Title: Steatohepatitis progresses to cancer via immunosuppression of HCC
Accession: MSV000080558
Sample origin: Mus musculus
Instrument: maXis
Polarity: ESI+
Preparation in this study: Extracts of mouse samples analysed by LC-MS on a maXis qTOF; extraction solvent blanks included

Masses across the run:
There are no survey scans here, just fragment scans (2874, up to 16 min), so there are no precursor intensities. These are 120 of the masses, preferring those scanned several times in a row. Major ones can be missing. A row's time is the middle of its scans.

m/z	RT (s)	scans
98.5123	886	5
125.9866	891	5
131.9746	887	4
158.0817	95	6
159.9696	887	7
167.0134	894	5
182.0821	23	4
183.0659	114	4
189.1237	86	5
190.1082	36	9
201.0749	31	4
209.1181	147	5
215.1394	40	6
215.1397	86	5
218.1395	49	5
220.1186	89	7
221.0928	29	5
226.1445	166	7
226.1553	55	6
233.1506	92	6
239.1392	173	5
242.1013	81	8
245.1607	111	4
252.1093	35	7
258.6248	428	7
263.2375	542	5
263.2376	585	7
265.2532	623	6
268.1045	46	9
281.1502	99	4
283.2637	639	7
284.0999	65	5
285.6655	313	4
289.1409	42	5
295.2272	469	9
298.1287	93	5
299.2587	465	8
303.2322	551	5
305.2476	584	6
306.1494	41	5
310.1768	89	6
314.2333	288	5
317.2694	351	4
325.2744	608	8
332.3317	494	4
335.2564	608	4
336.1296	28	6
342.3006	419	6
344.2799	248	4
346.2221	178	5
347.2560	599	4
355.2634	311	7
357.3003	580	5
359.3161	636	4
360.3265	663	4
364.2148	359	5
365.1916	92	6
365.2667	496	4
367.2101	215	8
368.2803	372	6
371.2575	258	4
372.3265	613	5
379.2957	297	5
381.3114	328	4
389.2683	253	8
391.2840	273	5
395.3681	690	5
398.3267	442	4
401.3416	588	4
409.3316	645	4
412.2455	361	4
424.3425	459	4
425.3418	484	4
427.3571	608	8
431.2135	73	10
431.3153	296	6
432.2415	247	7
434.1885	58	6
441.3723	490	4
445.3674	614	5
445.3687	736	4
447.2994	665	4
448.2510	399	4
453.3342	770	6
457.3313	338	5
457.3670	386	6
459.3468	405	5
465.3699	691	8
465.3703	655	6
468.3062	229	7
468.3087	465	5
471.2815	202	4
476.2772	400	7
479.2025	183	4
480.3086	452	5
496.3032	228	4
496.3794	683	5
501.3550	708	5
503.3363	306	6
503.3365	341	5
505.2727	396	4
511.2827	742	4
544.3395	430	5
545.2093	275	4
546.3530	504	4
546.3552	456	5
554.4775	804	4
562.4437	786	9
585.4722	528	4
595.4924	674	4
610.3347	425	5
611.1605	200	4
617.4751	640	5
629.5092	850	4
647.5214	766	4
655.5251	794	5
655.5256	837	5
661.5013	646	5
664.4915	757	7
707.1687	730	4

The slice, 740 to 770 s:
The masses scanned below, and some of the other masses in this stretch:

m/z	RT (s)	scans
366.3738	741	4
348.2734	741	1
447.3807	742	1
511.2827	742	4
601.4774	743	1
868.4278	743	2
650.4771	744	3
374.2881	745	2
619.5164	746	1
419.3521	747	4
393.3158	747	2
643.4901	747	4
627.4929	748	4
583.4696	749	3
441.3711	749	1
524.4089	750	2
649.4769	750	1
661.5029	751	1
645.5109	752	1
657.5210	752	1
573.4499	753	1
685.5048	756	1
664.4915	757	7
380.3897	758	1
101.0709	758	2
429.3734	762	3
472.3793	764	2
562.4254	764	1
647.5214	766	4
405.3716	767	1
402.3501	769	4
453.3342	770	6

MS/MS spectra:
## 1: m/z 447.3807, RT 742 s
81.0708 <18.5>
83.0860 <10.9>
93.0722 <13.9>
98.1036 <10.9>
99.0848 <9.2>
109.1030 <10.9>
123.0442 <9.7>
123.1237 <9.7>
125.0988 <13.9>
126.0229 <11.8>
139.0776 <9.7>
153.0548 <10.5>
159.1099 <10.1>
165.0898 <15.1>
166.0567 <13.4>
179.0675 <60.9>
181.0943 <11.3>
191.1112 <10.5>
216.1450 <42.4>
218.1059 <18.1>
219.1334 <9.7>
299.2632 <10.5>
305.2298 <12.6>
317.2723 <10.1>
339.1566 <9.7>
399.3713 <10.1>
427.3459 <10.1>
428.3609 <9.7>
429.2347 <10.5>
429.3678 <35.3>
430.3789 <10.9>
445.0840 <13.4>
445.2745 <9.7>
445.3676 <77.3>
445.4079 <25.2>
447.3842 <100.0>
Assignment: By mass alone: 83.0860 C6H11+, 81.0708 C6H9+.

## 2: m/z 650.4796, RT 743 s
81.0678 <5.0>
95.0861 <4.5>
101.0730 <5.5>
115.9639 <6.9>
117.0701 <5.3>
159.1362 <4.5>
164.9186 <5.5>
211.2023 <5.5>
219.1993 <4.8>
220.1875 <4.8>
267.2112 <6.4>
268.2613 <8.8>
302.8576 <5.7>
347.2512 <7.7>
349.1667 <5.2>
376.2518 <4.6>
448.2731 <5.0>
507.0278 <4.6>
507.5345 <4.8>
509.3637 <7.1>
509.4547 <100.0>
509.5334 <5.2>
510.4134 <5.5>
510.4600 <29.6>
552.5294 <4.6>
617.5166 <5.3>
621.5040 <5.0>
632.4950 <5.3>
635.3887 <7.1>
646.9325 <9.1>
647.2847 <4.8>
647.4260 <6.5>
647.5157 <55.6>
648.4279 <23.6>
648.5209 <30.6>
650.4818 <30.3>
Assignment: phosphatidylethanolamine; PE 29:0; C34H68NO8P; [M+H]+. Sum composition; the individual chains are not resolved.
Fragment ions: m/z 95.0861 C7H11+ | m/z 117.0701 C9H9+ | m/z 267.2112 C20H27+ | m/z 509.3637 C26H54O7P+ (C8H15NO lost) | m/z 509.4547 C32H61O4+ (C2H8NO4P lost) | m/z 510.4134 C30H56NO5+ | m/z 650.4818 precursor

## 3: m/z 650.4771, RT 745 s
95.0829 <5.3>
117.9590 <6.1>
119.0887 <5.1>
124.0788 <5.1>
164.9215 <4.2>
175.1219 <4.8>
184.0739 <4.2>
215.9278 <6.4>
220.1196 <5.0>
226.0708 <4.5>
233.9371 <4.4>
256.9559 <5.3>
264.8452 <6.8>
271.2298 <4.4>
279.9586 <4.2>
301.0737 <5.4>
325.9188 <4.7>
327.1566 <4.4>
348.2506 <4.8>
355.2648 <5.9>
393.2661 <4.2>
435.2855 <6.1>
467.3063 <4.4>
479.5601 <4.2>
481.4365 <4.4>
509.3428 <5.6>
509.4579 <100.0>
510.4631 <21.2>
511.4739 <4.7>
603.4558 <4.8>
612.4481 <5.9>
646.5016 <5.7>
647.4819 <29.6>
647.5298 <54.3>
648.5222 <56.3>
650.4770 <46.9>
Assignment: Level 3: PE 29:0 | C34H68NO8P | [M+H]+.
Fragment ions: m/z 220.1196 C9H18NO5+ | m/z 226.0708 C10H12NO5+ | m/z 327.1566 C13H28O7P+ | m/z 355.2648 C24H35O2+ | m/z 435.2855 C22H44O6P+ | m/z 509.4579 C32H61O4+ (C2H8NO4P lost) | m/z 511.4739 C32H63O4+ (C2H6NO4P lost) | m/z 650.4770 precursor

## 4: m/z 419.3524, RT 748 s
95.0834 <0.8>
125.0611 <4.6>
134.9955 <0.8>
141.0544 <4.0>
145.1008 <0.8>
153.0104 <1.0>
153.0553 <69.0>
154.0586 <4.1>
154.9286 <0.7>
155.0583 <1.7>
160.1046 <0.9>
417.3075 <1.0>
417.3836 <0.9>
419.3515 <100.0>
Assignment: Ion C27H47O3+, likely [M+H]+ of C27H46O3; structure open. A better scan would help confirm this.
Fragment ions: m/z 141.0544 C7H9O3+ | m/z 153.0553 C8H9O3+ | m/z 419.3515 precursor

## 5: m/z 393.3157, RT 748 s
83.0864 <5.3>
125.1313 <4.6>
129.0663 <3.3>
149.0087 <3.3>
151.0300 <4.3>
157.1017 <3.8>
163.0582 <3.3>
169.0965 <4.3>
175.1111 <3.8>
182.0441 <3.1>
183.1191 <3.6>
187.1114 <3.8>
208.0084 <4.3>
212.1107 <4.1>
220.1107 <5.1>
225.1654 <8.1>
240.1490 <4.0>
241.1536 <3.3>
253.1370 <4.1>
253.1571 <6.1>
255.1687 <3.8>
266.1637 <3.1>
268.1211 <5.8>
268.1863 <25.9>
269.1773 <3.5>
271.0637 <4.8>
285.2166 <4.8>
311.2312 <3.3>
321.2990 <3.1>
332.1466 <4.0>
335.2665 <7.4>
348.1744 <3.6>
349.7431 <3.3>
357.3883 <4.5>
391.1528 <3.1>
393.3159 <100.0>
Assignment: Ion formula probably C28H41O+. A better scan would help confirm this.

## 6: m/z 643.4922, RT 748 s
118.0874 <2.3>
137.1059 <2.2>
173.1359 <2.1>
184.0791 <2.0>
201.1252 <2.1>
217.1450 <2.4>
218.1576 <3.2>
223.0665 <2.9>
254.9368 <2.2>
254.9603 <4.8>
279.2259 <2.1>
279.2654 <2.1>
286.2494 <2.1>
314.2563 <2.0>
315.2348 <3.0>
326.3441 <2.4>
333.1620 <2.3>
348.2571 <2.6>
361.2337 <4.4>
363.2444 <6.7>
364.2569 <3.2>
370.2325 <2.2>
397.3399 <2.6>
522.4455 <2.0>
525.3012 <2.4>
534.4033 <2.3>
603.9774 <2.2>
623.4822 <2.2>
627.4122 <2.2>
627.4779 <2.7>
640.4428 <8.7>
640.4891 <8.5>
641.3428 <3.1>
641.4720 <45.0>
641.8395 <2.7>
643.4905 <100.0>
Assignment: Ion formula probably C38H68NaO6+. A better scan would help confirm this.

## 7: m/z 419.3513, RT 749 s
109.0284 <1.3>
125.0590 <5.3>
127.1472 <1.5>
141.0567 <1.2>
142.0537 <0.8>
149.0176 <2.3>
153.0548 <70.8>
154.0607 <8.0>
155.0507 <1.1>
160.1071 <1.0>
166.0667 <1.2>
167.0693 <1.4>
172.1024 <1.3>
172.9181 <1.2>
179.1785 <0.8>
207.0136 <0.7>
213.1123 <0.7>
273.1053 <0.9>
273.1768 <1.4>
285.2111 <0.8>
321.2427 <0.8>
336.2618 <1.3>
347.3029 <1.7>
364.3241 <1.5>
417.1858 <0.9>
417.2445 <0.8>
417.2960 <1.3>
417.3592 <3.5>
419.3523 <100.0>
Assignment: Ion formula probably C27H47O3+. A better scan would help confirm this.
Fragment ions: m/z 125.0590 C7H9O2+ | m/z 153.0548 C8H9O3+ | m/z 419.3523 precursor

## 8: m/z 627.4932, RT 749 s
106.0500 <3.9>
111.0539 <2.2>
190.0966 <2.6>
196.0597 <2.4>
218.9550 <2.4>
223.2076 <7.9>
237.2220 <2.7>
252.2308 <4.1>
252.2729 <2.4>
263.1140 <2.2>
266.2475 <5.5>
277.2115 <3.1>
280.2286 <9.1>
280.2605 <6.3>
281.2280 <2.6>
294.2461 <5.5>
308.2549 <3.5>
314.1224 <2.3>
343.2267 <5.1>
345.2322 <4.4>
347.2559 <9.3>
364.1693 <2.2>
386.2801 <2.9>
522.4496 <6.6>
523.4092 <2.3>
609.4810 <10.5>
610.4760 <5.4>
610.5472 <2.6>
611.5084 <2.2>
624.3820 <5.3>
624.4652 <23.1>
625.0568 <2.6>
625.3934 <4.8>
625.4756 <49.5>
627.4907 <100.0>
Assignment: Losses from the precursor: H2O to 609.4810. By mass alone: 106.0500 C3H8NO3+.

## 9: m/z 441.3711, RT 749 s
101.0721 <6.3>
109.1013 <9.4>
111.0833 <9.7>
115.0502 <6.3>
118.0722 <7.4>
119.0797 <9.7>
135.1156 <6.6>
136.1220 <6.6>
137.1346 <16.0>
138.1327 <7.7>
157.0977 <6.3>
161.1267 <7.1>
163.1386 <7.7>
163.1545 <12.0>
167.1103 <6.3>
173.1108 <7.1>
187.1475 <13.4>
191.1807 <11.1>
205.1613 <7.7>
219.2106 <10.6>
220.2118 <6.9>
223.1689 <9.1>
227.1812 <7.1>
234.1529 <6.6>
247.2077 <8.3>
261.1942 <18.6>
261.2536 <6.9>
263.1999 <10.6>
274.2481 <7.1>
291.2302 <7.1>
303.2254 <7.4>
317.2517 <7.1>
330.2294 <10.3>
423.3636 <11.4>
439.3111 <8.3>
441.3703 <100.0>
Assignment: Ion formula probably C30H49O2+. A better scan would help confirm this.

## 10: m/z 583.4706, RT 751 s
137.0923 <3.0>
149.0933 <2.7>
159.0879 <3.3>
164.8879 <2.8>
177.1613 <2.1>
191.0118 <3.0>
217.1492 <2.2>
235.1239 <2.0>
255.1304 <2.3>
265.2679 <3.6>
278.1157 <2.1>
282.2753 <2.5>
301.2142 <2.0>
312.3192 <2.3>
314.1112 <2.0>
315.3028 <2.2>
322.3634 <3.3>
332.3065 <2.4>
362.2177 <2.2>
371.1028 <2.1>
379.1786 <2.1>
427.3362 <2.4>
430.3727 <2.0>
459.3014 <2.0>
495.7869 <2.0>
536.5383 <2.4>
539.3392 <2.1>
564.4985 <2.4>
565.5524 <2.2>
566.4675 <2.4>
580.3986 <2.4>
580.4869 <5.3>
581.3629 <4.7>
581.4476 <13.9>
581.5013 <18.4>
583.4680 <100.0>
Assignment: Ion formula probably C36H64NaO4+. This ion alone may not settle the call.

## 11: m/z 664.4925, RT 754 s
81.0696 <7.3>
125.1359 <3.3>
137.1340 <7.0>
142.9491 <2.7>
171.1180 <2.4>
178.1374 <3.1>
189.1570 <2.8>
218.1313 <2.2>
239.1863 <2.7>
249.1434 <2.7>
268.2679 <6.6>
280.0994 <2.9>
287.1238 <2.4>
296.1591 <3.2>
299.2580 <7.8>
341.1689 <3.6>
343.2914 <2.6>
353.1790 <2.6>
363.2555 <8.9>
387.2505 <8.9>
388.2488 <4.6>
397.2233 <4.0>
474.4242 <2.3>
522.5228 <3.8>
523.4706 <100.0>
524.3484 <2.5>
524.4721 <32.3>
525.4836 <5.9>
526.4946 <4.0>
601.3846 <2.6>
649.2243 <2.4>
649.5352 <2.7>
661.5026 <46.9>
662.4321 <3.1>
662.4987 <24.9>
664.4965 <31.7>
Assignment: [M+H]+ of PE 30:0, C35H70NO8P (rule-based lipid annotation). Only the total of carbons and double bonds is known.
Fragment ions: m/z 81.0696 C6H9+ | m/z 299.2580 C18H35O3+ | m/z 363.2555 C22H35O4+ | m/z 387.2505 C17H40O7P+ | m/z 388.2488 C16H39NO7P+ | m/z 523.4706 C33H63O4+ (C2H8NO4P lost) | m/z 664.4965 precursor

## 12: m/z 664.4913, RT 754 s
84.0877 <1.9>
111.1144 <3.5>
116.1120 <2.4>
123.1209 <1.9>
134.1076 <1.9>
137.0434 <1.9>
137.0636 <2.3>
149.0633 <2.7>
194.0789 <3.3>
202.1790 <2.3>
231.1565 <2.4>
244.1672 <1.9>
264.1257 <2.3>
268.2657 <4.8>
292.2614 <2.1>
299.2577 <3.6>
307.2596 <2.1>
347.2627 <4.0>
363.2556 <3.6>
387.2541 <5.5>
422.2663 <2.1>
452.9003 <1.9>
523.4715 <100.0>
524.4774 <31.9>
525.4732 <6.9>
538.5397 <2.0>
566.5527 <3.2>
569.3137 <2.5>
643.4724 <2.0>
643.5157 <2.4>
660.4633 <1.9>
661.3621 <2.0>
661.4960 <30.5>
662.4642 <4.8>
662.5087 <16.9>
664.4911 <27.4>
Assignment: Lipid: PE 30:0 (C35H70NO8P, [M+H]+).
Fragment ions: m/z 268.2657 C17H34NO+ | m/z 523.4715 C33H63O4+ (C2H8NO4P lost) | m/z 664.4911 precursor

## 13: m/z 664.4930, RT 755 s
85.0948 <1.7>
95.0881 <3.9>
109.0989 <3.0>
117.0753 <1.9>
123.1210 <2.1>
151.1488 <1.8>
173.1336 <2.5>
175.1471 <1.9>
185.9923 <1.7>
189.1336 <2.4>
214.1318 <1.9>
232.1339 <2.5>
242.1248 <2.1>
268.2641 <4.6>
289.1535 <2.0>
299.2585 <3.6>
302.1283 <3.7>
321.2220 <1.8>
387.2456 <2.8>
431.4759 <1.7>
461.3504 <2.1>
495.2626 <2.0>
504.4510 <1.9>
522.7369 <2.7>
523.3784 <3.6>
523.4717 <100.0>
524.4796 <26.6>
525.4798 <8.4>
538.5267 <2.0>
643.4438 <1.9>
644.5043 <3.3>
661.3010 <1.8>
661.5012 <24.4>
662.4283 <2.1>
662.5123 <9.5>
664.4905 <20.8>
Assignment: Lipid: PE 30:0 (C35H70NO8P, [M+H]+). Sum composition; the individual chains are not resolved.
Fragment ions: m/z 268.2641 C17H34NO+ | m/z 523.4717 C33H63O4+ (C2H8NO4P lost) | m/z 664.4905 precursor

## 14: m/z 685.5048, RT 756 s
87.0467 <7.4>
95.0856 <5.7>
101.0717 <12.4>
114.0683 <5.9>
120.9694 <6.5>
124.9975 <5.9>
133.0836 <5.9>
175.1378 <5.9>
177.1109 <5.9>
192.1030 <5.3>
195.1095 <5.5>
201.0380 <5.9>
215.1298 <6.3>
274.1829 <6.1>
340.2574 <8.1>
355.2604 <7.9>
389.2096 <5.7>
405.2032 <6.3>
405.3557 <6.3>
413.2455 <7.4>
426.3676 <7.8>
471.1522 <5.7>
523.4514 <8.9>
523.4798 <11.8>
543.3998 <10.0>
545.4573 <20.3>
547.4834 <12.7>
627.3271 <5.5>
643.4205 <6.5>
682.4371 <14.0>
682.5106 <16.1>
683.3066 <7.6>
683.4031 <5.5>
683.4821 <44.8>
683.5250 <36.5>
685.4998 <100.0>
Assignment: Losses from the precursor: C6H10O5 to 523.4514. By mass alone: 101.0717 C4H9N2O+, 95.0856 C7H11+.

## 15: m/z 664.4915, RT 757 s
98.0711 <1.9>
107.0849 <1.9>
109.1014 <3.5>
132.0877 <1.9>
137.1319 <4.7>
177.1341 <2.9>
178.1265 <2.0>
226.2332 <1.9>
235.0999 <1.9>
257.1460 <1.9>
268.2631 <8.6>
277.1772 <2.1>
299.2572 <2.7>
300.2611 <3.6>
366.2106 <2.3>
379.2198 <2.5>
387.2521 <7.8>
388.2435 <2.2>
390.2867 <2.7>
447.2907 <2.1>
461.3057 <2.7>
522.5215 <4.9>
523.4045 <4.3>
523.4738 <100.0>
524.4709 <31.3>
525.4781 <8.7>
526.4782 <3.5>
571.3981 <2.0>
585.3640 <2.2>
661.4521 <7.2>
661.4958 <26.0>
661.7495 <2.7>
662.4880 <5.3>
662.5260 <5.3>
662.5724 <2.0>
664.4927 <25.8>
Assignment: Level 3: PE 30:0 | C35H70NO8P | [M+H]+.
Fragment ions: m/z 137.1319 C10H17+ | m/z 268.2631 C17H34NO+ | m/z 387.2521 C17H40O7P+ | m/z 523.4738 C33H63O4+ (C2H8NO4P lost) | m/z 524.4709 C32H62NO4+ (C3H9O4P lost) | m/z 664.4927 precursor

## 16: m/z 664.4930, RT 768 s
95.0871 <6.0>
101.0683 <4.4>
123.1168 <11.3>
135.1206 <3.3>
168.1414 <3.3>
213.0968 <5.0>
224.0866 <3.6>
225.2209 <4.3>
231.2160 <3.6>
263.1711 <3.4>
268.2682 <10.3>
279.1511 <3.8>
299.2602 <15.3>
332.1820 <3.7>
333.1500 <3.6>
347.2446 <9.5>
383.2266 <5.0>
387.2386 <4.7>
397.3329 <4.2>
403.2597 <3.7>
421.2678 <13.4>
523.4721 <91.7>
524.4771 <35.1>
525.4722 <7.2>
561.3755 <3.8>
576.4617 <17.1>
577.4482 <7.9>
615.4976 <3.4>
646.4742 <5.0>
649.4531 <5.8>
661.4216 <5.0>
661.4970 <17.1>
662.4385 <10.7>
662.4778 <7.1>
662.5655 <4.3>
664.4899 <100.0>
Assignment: phosphatidylethanolamine; PE 30:0; C35H70NO8P; [M+H]+. Sum composition; the individual chains are not resolved.
Fragment ions: m/z 123.1168 C9H15+ | m/z 225.2209 C15H29O+ | m/z 299.2602 C18H35O3+ | m/z 332.1820 C12H31NO7P+ | m/z 397.3329 C24H45O4+ | m/z 403.2597 C21H40O5P+ | m/z 523.4721 C33H63O4+ (C2H8NO4P lost) | m/z 576.4617 C35H62NO5+ | m/z 664.4899 precursor

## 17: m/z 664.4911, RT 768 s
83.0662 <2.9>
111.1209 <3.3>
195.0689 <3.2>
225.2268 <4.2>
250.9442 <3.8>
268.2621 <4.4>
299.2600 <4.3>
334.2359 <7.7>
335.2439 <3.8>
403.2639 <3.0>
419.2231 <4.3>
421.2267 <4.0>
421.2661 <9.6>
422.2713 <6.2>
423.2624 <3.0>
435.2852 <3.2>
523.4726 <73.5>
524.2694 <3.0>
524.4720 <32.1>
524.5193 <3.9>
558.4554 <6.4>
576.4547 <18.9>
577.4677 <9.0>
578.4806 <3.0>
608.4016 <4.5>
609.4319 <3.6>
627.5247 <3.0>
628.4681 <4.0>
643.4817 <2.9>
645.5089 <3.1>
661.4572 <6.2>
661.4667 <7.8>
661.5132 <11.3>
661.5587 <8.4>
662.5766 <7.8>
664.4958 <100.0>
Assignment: Fragments are those of a phosphatidylethanolamine. Mass fits PE 30:0, C35H70NO8P, as [M+H]+. Only the total of carbons and double bonds is known.
Fragment ions: m/z 299.2600 C18H35O3+ | m/z 403.2639 C21H40O5P+ | m/z 435.2852 C22H44O6P+ | m/z 523.4726 C33H63O4+ (C2H8NO4P lost) | m/z 558.4554 C35H60NO4+ | m/z 578.4806 C35H64NO5+ | m/z 628.4681 C35H67NO6P+ (2 H2O lost) | m/z 664.4958 precursor

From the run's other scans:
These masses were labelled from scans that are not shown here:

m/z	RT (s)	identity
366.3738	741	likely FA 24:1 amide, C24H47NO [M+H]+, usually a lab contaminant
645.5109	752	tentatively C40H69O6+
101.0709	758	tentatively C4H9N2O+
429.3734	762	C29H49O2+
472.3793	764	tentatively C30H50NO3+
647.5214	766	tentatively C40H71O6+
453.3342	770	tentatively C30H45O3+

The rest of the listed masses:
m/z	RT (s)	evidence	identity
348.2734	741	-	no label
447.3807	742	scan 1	no label
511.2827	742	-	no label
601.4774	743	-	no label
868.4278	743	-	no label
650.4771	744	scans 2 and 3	PE 29:0, C34H68NO8P [M+H]+
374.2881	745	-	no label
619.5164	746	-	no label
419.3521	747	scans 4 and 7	probably C27H46O3 [M+H]+
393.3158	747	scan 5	tentatively C28H41O+
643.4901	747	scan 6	tentatively C38H68NaO6+
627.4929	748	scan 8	no label
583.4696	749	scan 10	tentatively C36H64NaO4+
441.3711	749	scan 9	tentatively C30H49O2+
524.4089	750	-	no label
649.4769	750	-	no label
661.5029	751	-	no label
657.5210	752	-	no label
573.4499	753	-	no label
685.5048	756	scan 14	no label
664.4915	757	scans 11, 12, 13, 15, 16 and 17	PE 30:0, C35H70NO8P [M+H]+
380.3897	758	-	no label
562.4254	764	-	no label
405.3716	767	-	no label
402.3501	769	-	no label